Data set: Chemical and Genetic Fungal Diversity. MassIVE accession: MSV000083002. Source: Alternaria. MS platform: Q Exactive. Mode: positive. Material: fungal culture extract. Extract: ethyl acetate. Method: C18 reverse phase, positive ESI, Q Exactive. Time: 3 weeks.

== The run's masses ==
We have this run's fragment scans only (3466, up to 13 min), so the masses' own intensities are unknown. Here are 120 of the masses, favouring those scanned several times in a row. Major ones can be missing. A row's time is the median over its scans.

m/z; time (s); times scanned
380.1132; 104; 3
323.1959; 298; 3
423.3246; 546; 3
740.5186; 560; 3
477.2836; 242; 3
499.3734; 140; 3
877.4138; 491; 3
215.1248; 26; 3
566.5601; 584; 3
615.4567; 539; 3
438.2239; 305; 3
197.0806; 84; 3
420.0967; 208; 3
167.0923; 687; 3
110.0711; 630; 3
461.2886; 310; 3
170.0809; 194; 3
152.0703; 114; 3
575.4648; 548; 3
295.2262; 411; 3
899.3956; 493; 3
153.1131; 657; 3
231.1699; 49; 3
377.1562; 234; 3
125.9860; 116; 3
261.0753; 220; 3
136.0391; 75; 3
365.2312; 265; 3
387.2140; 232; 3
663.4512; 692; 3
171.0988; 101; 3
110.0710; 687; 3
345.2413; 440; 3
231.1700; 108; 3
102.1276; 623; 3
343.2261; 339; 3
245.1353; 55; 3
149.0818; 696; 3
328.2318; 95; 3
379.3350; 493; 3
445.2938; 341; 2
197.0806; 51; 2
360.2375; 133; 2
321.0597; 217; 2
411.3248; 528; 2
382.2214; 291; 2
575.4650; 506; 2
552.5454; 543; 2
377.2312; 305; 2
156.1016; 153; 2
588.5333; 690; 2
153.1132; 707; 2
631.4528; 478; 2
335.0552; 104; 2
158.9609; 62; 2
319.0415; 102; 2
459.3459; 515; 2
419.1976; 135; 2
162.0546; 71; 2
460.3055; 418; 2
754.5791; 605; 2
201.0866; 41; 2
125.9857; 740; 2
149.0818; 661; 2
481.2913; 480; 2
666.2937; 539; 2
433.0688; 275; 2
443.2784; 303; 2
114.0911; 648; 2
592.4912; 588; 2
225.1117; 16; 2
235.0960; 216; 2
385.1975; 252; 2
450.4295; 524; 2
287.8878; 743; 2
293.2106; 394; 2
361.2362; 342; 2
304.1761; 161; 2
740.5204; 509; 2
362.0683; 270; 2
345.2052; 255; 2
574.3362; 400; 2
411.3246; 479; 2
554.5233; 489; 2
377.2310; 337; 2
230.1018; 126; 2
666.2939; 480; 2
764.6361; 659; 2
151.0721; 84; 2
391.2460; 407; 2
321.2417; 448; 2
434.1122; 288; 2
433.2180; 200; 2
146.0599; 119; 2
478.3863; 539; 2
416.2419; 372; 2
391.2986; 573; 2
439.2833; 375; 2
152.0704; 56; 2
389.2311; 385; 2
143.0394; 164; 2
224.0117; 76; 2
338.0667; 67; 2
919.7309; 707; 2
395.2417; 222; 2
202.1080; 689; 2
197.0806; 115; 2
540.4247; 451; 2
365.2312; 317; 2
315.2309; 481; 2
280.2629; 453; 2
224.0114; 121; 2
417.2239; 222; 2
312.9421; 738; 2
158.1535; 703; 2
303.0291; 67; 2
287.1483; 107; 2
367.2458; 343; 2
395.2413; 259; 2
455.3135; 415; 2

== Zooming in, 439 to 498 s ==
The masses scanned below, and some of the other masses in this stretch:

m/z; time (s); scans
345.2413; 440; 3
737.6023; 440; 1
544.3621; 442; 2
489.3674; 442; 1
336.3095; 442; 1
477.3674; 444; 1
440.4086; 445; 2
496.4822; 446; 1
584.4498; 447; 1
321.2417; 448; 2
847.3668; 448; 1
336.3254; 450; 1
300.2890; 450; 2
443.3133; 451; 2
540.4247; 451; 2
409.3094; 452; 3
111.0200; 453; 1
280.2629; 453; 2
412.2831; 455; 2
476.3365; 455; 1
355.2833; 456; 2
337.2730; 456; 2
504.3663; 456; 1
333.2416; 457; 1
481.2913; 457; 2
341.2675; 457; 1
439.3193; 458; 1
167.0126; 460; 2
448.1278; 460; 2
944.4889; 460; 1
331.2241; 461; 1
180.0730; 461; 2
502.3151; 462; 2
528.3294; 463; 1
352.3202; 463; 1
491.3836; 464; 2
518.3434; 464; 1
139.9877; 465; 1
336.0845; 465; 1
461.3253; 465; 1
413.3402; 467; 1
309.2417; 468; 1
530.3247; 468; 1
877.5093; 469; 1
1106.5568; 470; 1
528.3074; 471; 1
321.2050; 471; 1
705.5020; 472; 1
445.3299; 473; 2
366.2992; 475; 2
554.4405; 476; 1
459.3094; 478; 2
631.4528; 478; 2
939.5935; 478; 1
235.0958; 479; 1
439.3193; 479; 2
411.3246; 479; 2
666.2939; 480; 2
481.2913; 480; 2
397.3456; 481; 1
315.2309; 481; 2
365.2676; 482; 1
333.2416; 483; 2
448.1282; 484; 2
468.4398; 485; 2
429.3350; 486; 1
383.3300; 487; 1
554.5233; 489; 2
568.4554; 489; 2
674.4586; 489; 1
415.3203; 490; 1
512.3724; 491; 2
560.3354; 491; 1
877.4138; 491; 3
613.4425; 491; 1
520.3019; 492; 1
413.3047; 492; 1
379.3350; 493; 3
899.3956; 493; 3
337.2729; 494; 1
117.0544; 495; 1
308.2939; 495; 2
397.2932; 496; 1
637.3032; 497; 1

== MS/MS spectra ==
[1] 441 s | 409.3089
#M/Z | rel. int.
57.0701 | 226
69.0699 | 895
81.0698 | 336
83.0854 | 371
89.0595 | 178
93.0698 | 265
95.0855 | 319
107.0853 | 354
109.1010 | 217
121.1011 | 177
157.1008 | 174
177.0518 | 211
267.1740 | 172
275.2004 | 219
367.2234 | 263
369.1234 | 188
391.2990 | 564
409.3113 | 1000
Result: Fragments: 391.2990 C28H39O+, 69.0699 C5H9+. Ion formula C28H41O2+; adduct and structure open. Estimated probability 0.93.

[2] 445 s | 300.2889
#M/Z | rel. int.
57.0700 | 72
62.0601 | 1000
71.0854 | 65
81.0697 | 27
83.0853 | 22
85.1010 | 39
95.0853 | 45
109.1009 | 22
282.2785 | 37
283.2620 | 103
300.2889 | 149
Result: Assigned ions: 283.2620 C18H35O2+, 71.0854 C5H11+, 62.0601 C2H8NO+, 57.0700 C4H9+. Level 2: Palmitoylethanolamide | C18H37NO2 | [M+H]+ | N(CCO)C(=O)CCCCCCCCCCCCCCC Chain, branch and double-bond positions are not determined.

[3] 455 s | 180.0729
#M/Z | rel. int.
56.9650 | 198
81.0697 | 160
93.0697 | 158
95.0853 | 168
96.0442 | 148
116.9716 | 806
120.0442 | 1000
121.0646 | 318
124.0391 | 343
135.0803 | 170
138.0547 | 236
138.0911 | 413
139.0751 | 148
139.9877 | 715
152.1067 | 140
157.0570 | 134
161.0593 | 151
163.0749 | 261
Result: Fragments with one fitting formula: 96.0442 C5H6NO+. No formula scored well. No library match.

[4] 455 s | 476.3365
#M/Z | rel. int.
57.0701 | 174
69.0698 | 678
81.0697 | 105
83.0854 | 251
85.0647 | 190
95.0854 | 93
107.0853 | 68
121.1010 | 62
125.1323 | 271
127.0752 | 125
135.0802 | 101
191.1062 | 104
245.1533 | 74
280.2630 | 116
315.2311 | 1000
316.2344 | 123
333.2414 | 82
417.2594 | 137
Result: Fragment formulas: 315.2311 C21H31O2+, 69.0698 C5H9+. Tentatively Chaxine B, CC(C)C(C)C=CC(C)C1CCC2C(=CC(=O)OC3(C)CCC(O)CC3=O)C(=O)CCC21C or a related isomer (C28H42O5, [M+NH4]+). Estimated probability 0.51.
Possible structures for C28H42O5 [M+NH4]+ (probability): Chaxine B, CC(C)C(C)C=CC(C)C1CCC2C(=CC(=O)OC3(C)CCC(O)CC3=O)C(=O)CCC21C (33%); CC(C)C(C)C=CC(C)C1CCC2C(=CC(=O)OC3CCC(C)(O)C(=O)C3)C(=O)CCC21C (14%); not listed (53%)

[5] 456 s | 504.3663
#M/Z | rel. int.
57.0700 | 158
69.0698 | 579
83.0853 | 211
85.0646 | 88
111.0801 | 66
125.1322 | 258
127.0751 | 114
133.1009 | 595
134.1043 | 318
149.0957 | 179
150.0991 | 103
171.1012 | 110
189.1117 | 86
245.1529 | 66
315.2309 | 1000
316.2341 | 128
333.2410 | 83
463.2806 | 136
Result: Fragment formulas: 315.2309 C21H31O2+, 133.1009 C10H13+, 125.1322 C9H17+, 69.0698 C5H9+. Tentative composition C30H50NO5+. Estimated probability 0.59.

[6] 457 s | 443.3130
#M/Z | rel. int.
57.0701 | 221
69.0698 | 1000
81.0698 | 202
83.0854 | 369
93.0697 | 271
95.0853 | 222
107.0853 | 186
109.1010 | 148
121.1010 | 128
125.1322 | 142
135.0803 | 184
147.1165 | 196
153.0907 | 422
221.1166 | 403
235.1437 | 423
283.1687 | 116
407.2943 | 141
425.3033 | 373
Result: Precursor loses H2O to 425.3033. Peaks explained: 425.3033 C28H41O3+, 221.1166 C13H17O3+, 153.0907 C9H13O2+, 93.0697 C7H9+, 83.0854 C6H11+, 69.0698 C5H9+. C28H43O4+; most likely C28H42O4 as [M+H]+. No structure assigned. Estimated probability 0.70.

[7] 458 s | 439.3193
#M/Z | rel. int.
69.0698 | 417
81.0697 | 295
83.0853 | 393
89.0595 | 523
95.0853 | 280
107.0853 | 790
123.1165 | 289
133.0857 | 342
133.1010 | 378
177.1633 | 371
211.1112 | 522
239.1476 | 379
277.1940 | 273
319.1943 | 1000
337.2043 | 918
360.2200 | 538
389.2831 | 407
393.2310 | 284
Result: Tentative composition C29H43O3+. A better scan would help confirm this. Estimated probability 0.78.

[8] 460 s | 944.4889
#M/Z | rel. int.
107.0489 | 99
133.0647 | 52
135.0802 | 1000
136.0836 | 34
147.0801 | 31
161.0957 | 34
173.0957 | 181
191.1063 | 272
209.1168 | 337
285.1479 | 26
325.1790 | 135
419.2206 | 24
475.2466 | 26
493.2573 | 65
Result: Assigned product ions: 325.1790 C21H25O3+, 209.1168 C12H17O3+, 191.1063 C12H15O2+, 173.0957 C12H13O+, 135.0802 C9H11O+, 107.0489 C7H7O+. C57H70NO11+; most likely C57H66O11 as [M+NH4]+. No structure assigned. Estimated probability 0.85.
Possible structures for C57H66O11 [M+NH4]+ (probability): CC(C)(c1ccc(OCC(O)CO)cc1)c1ccc(OCC(O)COc2ccc(C(C)(C)c3ccc(OCC(O)COc4ccc(C(C)(C)c5ccc(OCC6CO6)cc5)cc4)cc3)cc2)cc1 (in silico) (16%); not listed (84%)

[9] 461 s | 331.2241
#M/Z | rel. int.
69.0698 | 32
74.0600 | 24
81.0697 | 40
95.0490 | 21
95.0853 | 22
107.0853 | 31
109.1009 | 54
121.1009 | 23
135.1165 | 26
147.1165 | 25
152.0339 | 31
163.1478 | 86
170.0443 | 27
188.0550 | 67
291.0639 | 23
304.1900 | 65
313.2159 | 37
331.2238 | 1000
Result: Tentative composition C19H32NaO3+. Another ion of the same compound would help confirm this. Estimated probability 0.59.

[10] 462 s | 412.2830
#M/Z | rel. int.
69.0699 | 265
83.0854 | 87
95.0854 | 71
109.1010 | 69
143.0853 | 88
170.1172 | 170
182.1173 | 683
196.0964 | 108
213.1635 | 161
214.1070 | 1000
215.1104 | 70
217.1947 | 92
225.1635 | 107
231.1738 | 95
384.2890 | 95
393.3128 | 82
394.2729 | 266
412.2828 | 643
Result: Precursor loses H2O to 394.2729. Fragment formulas: 394.2729 C26H36NO2+, 182.1173 C10H16NO2+. Ion formula C26H38NO3+; adduct and structure open. Estimated probability 0.99. Likely class: Prenol lipids.

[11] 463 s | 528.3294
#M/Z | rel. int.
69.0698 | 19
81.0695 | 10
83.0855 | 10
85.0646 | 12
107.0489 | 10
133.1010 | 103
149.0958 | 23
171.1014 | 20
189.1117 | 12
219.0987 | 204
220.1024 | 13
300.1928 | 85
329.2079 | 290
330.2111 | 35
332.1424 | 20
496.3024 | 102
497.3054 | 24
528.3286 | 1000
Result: Precursor loses CH4O to 496.3024. Tentative composition C29H47NNaO6+. Another ion of the same compound would help confirm this. Estimated probability 0.57.

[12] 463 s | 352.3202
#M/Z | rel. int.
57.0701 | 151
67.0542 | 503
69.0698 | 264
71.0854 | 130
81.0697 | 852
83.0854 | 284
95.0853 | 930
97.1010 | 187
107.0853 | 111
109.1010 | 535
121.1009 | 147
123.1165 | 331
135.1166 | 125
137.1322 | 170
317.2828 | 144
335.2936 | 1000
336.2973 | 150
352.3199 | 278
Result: Precursor loses NH3 to 335.2936, H2O + NH3 to 317.2828. Peaks explained: 335.2936 C22H39O2+, 123.1165 C9H15+, 109.1010 C8H13+, 95.0853 C7H11+, 81.0697 C6H9+, 67.0542 C5H7+. A weak lead: FA 22:3, C22H38O2, [M+NH4]+. Estimated probability 0.54.

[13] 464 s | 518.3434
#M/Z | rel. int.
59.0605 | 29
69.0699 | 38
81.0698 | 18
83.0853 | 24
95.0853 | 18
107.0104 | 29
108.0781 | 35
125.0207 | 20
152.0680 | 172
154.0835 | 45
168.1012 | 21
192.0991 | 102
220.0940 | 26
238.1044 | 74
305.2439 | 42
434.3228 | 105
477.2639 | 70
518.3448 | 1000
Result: Peaks explained: 434.3228 C24H45NNaO4+, 152.0680 C6H11NNaO2+. C28H49NNaO6+; most likely C28H49NO6 as [M+Na]+. No structure assigned. Estimated probability 0.82.

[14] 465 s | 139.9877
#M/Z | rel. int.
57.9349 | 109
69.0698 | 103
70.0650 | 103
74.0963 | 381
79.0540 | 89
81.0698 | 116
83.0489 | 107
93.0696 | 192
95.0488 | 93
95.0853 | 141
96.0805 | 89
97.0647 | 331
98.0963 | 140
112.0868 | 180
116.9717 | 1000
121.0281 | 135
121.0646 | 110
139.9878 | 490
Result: No formula scored well. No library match.

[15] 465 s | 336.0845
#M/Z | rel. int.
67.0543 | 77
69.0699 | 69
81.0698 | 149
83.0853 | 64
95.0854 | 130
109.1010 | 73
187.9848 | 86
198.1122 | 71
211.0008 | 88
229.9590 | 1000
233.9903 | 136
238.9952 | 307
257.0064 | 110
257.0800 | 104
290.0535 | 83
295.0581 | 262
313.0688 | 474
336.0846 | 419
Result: Fragments with one fitting formula: 109.1010 C8H13+, 95.0854 C7H11+, 81.0698 C6H9+, 69.0699 C5H9+, 67.0543 C5H7+. No formula scored well. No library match.

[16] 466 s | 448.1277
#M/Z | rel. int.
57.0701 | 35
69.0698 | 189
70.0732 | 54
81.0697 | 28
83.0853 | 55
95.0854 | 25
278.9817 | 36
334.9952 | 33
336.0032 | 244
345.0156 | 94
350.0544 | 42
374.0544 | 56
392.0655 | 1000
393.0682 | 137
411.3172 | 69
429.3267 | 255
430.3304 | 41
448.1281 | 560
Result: Precursor loses C4H8 to 392.0655. Fragments with one fitting formula: 83.0853 C6H11+, 69.0698 C5H9+. Formula candidates: C18H28NO8P2+ 0.18. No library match.

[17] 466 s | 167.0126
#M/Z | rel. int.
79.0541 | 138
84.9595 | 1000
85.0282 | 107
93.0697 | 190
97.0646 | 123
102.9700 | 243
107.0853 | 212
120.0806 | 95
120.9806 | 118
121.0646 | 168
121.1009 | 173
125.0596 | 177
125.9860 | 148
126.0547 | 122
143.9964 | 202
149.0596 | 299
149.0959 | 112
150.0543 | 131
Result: Tentative composition C11H3O2+. Possibly formed in the source. Much of the strong signal is not assigned to this ion.

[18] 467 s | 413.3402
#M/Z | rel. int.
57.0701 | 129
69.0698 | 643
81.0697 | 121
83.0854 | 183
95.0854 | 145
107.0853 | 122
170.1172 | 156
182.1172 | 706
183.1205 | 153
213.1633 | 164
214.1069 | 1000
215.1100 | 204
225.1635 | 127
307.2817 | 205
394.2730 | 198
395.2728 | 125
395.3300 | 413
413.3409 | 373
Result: Precursor loses H2O to 395.3300. Peaks explained: 395.3300 C28H43O+, 69.0698 C5H9+. C28H45O2+; most likely C28H44O2 as [M+H]+. No structure assigned.

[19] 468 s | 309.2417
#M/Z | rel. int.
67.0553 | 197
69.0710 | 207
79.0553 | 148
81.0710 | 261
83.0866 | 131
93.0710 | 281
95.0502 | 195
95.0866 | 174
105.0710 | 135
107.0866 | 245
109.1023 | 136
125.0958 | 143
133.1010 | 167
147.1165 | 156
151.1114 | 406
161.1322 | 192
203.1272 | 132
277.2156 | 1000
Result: Precursor loses CH4O to 277.2156. Ion formula C19H33O3+; adduct and structure open. A better scan would help confirm this.

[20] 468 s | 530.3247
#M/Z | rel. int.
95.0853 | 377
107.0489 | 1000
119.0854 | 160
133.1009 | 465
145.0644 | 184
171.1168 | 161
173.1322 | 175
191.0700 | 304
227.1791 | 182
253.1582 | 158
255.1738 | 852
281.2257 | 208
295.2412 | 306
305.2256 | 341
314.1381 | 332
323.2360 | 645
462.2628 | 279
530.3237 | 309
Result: Precursor loses C5H8 to 462.2628. Fragment formulas: 323.2360 C23H31O+, 305.2256 C23H29+, 255.1738 C18H23O+, 133.1009 C10H13+, 107.0489 C7H7O+, 95.0853 C7H11+. C34H44NO4+; most likely C34H43NO4 as [M+H]+. No structure assigned. Estimated probability 0.80.

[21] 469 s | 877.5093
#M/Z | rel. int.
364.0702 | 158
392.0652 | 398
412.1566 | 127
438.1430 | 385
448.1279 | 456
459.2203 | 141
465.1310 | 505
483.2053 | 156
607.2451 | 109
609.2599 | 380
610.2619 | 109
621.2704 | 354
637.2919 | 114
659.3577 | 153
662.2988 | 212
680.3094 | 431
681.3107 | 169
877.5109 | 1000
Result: No formula scored well. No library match.

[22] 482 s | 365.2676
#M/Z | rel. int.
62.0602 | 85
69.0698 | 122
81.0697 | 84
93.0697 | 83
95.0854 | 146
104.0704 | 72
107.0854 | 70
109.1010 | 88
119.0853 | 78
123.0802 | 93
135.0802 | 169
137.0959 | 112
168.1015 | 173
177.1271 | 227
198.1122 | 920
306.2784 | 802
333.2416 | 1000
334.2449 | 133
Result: Precursor loses CH4O to 333.2416. Assigned product ions: 333.2416 C21H33O3+, 177.1271 C12H17O+, 137.0959 C9H13O+, 135.0802 C9H11O+, 95.0854 C7H11+, 69.0698 C5H9+. C22H37O4+; most likely C22H36O4 as [M+H]+. No structure assigned. Much of the strong signal is not assigned to this ion.

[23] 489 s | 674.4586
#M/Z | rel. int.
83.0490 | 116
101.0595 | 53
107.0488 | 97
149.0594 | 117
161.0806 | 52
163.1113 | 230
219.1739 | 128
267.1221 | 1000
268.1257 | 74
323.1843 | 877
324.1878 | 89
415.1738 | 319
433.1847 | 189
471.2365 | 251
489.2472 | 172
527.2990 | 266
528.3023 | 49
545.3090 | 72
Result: Assigned ions: 323.1843 C18H27O5+, 267.1221 C14H19O5+, 163.1113 C11H15O+. [M+NH4]+ of C39H60O8, probably CC(C)(C)c1cc(CCC(=O)OCC(CO)(CO)COC(=O)CCc2cc(C(C)(C)C)c(O)c(C(C)(C)C)c2)cc(C(C)(C)C)c1O. Estimated probability 0.77. Likely class: Benzene and substituted derivatives.
Possible structures for C39H60O8 [M+NH4]+ (probability): CC(C)(C)c1cc(CCC(=O)OCC(CO)(CO)COC(=O)CCc2cc(C(C)(C)C)c(O)c(C(C)(C)C)c2)cc(C(C)(C)C)c1O (77%); not listed (23%)

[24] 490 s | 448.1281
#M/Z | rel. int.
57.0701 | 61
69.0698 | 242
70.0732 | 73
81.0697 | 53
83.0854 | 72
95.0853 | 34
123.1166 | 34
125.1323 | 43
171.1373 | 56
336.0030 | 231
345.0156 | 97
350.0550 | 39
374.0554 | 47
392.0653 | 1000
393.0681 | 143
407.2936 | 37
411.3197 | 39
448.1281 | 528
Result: Precursor loses C4H8 to 392.0653. Fragments with one fitting formula: 171.1373 C10H19O2+, 83.0854 C6H11+, 81.0697 C6H9+, 69.0698 C5H9+, 57.0701 C4H9+. No formula scored well. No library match.

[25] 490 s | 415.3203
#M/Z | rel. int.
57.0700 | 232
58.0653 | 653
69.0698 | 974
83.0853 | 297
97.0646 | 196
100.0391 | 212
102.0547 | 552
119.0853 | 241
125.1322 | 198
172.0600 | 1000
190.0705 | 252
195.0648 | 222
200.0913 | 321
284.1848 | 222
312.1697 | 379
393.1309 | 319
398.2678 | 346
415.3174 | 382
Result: Ion formula C27H43O3+; adduct and structure open. A better scan would help confirm this. Much of the strong signal is not assigned to this ion.

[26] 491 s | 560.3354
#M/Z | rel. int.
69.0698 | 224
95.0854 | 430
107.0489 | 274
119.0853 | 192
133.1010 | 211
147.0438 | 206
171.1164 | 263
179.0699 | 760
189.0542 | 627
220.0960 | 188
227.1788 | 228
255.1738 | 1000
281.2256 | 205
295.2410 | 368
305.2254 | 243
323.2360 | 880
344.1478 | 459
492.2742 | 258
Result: Precursor loses C5H8 to 492.2742. Tentative composition C35H46NO5+. A better scan would help confirm this. Estimated probability 0.76.

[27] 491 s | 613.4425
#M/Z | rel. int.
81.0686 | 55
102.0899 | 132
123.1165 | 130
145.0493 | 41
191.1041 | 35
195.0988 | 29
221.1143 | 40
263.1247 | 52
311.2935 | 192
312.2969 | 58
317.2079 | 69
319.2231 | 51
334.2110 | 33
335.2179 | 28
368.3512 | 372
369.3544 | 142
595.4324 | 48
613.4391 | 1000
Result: Precursor loses H2O to 595.4324. Tentative composition C36H62NaO6+. Another ion of the same compound would help confirm this.

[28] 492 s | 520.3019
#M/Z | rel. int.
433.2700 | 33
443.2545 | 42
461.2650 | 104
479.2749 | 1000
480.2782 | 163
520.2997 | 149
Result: Formula candidates: C25H47NO8P+ 0.41. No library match.

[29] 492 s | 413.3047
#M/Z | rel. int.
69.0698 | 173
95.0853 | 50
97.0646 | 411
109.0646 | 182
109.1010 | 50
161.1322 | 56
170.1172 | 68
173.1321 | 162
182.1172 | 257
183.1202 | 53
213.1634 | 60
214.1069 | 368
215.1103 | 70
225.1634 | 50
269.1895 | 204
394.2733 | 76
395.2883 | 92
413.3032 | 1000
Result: Fragments: 269.1895 C19H25O+, 109.0646 C7H9O+, 97.0646 C6H9O+. Tentative composition C27H41O3+. Estimated probability 0.57.
Possible structures for C27H40O3 [M+H]+ (probability): spirost-4-en-3-one, CC1CCC2(OC1)OC1CC3C4CCC5=CC(=O)CCC5(C)C4CCC3(C)C1C2C (44%); not listed (56%)

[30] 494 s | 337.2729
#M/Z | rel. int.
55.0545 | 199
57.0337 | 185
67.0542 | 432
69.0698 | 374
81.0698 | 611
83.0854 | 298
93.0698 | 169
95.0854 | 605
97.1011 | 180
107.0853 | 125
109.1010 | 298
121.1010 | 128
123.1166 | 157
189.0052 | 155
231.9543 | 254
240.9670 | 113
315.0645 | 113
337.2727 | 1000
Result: Assigned ions: 95.0854 C7H11+, 81.0698 C6H9+, 69.0698 C5H9+, 67.0542 C5H7+. A weak lead: MG 18:2, C21H38O4, [M+H-H2O]+. Estimated probability 0.69.

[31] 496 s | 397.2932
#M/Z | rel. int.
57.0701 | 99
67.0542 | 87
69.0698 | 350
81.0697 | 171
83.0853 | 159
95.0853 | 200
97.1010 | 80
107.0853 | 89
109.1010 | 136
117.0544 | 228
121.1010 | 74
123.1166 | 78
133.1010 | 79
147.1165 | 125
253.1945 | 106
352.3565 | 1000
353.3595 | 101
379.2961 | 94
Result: Assigned product ions: 117.0544 C5H9O3+, 95.0853 C7H11+, 81.0697 C6H9+, 69.0698 C5H9+. Ion formula C23H41O5+; adduct and structure open. Estimated probability 0.99.

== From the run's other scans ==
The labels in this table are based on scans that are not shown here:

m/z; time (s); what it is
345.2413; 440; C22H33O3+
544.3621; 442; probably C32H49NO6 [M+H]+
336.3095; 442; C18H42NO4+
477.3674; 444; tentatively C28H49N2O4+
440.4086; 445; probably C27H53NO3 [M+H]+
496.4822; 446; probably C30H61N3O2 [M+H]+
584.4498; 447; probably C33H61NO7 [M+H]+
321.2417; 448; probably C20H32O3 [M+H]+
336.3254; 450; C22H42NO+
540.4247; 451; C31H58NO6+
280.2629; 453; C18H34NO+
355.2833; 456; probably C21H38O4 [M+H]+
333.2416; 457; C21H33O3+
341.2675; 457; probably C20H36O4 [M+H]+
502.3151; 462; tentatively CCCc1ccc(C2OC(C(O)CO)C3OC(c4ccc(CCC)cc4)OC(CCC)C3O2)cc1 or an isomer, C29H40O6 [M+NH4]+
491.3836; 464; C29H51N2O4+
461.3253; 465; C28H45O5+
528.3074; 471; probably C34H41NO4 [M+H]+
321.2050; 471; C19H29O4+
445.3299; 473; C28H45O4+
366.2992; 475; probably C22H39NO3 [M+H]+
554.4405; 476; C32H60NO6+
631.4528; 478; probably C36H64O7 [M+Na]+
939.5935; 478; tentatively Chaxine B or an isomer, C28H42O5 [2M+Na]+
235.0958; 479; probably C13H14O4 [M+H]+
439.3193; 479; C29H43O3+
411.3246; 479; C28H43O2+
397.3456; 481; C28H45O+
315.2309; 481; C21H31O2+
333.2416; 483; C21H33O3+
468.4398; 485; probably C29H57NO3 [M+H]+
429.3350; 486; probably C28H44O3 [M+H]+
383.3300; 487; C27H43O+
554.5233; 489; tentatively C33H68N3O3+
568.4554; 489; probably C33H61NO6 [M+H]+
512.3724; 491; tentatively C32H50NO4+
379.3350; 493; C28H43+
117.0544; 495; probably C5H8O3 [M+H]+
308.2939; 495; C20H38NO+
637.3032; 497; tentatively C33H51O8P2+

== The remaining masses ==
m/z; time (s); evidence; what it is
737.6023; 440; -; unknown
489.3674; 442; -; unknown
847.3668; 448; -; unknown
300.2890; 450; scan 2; putatively Palmitoylethanolamide or an isomer, C18H37NO2 [M+H]+
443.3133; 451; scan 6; probably C28H42O4 [M+H]+
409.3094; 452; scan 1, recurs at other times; C28H41O2+ (perhaps background, or a peak's tail)
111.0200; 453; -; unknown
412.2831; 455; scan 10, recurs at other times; C26H38NO3+ (perhaps background, or a peak's tail)
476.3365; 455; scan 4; tentatively Chaxine B or an isomer, C28H42O5 [M+NH4]+
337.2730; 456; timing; probably [M+H-H2O]+ of the molecule that gives 355.2833 (C21H38O4)
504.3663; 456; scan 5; tentatively C30H50NO5+
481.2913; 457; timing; probably [M+Na]+ of the molecule that gives 476.3365 (tentatively Chaxine B or an isomer)
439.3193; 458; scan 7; tentatively C29H43O3+
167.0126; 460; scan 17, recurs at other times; tentatively C11H3O2+ (the spectrum may be mixed) (perhaps background, or a peak's tail)
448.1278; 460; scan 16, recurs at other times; unknown (perhaps background, or a peak's tail)
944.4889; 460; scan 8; probably C57H66O11 [M+NH4]+
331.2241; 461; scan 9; tentatively C19H32NaO3+
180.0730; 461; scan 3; unknown
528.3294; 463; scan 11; tentatively C29H47NNaO6+
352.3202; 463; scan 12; tentatively FA 22:3, C22H38O2 [M+NH4]+
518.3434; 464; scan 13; probably C28H49NO6 [M+Na]+
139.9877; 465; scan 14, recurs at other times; unknown (perhaps background, or a peak's tail)
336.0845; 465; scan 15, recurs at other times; unknown (perhaps background, or a peak's tail)
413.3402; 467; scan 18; probably C28H44O2 [M+H]+
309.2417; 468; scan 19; probably C19H33O3+
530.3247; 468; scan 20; probably C34H43NO4 [M+H]+
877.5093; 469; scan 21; unknown
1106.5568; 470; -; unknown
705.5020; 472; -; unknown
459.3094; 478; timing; probably [M+H]+ of the molecule that gives 939.5935 (tentatively Chaxine B or an isomer)
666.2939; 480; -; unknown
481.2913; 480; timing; probably [M+Na]+ of the molecule that gives 939.5935 (tentatively Chaxine B or an isomer)
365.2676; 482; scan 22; probably C22H36O4 [M+H]+ (the spectrum may be mixed)
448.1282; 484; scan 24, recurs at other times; unknown (perhaps background, or a peak's tail)
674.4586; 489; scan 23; likely CC(C)(C)c1cc(CCC(=O)OCC(CO)(CO)COC(=O)CCc2cc(C(C)(C)C)c(O)c(C(C)(C)C)c2)cc(C(C)(C)C)c1O, C39H60O8 [M+NH4]+, usually a lab contaminant
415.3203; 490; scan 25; probably C27H43O3+ (the spectrum may be mixed)
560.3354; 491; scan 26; tentatively C35H46NO5+
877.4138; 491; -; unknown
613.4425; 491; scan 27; tentatively C36H62NaO6+
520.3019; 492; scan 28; unknown
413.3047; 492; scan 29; tentatively C27H41O3+
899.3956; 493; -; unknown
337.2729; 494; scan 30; tentatively MG 18:2, C21H38O4 [M+H-H2O]+
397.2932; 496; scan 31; C23H41O5+

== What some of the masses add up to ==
- At 455 s, 2 masses probably come from one molecule, tentatively Chaxine B or an isomer (C28H42O5): 476.3365 [M+NH4]+ and 481.2913 [M+Na]+.
- At 456 s, 2 masses probably come from one molecule, C21H38O4: 355.2833 [M+H]+ and 337.2730 [M+H-H2O]+.
- At 478 s, 3 masses probably come from one molecule, tentatively Chaxine B or an isomer (C28H42O5): 939.5935 [2M+Na]+, 459.3094 [M+H]+ and 481.2913 [M+Na]+.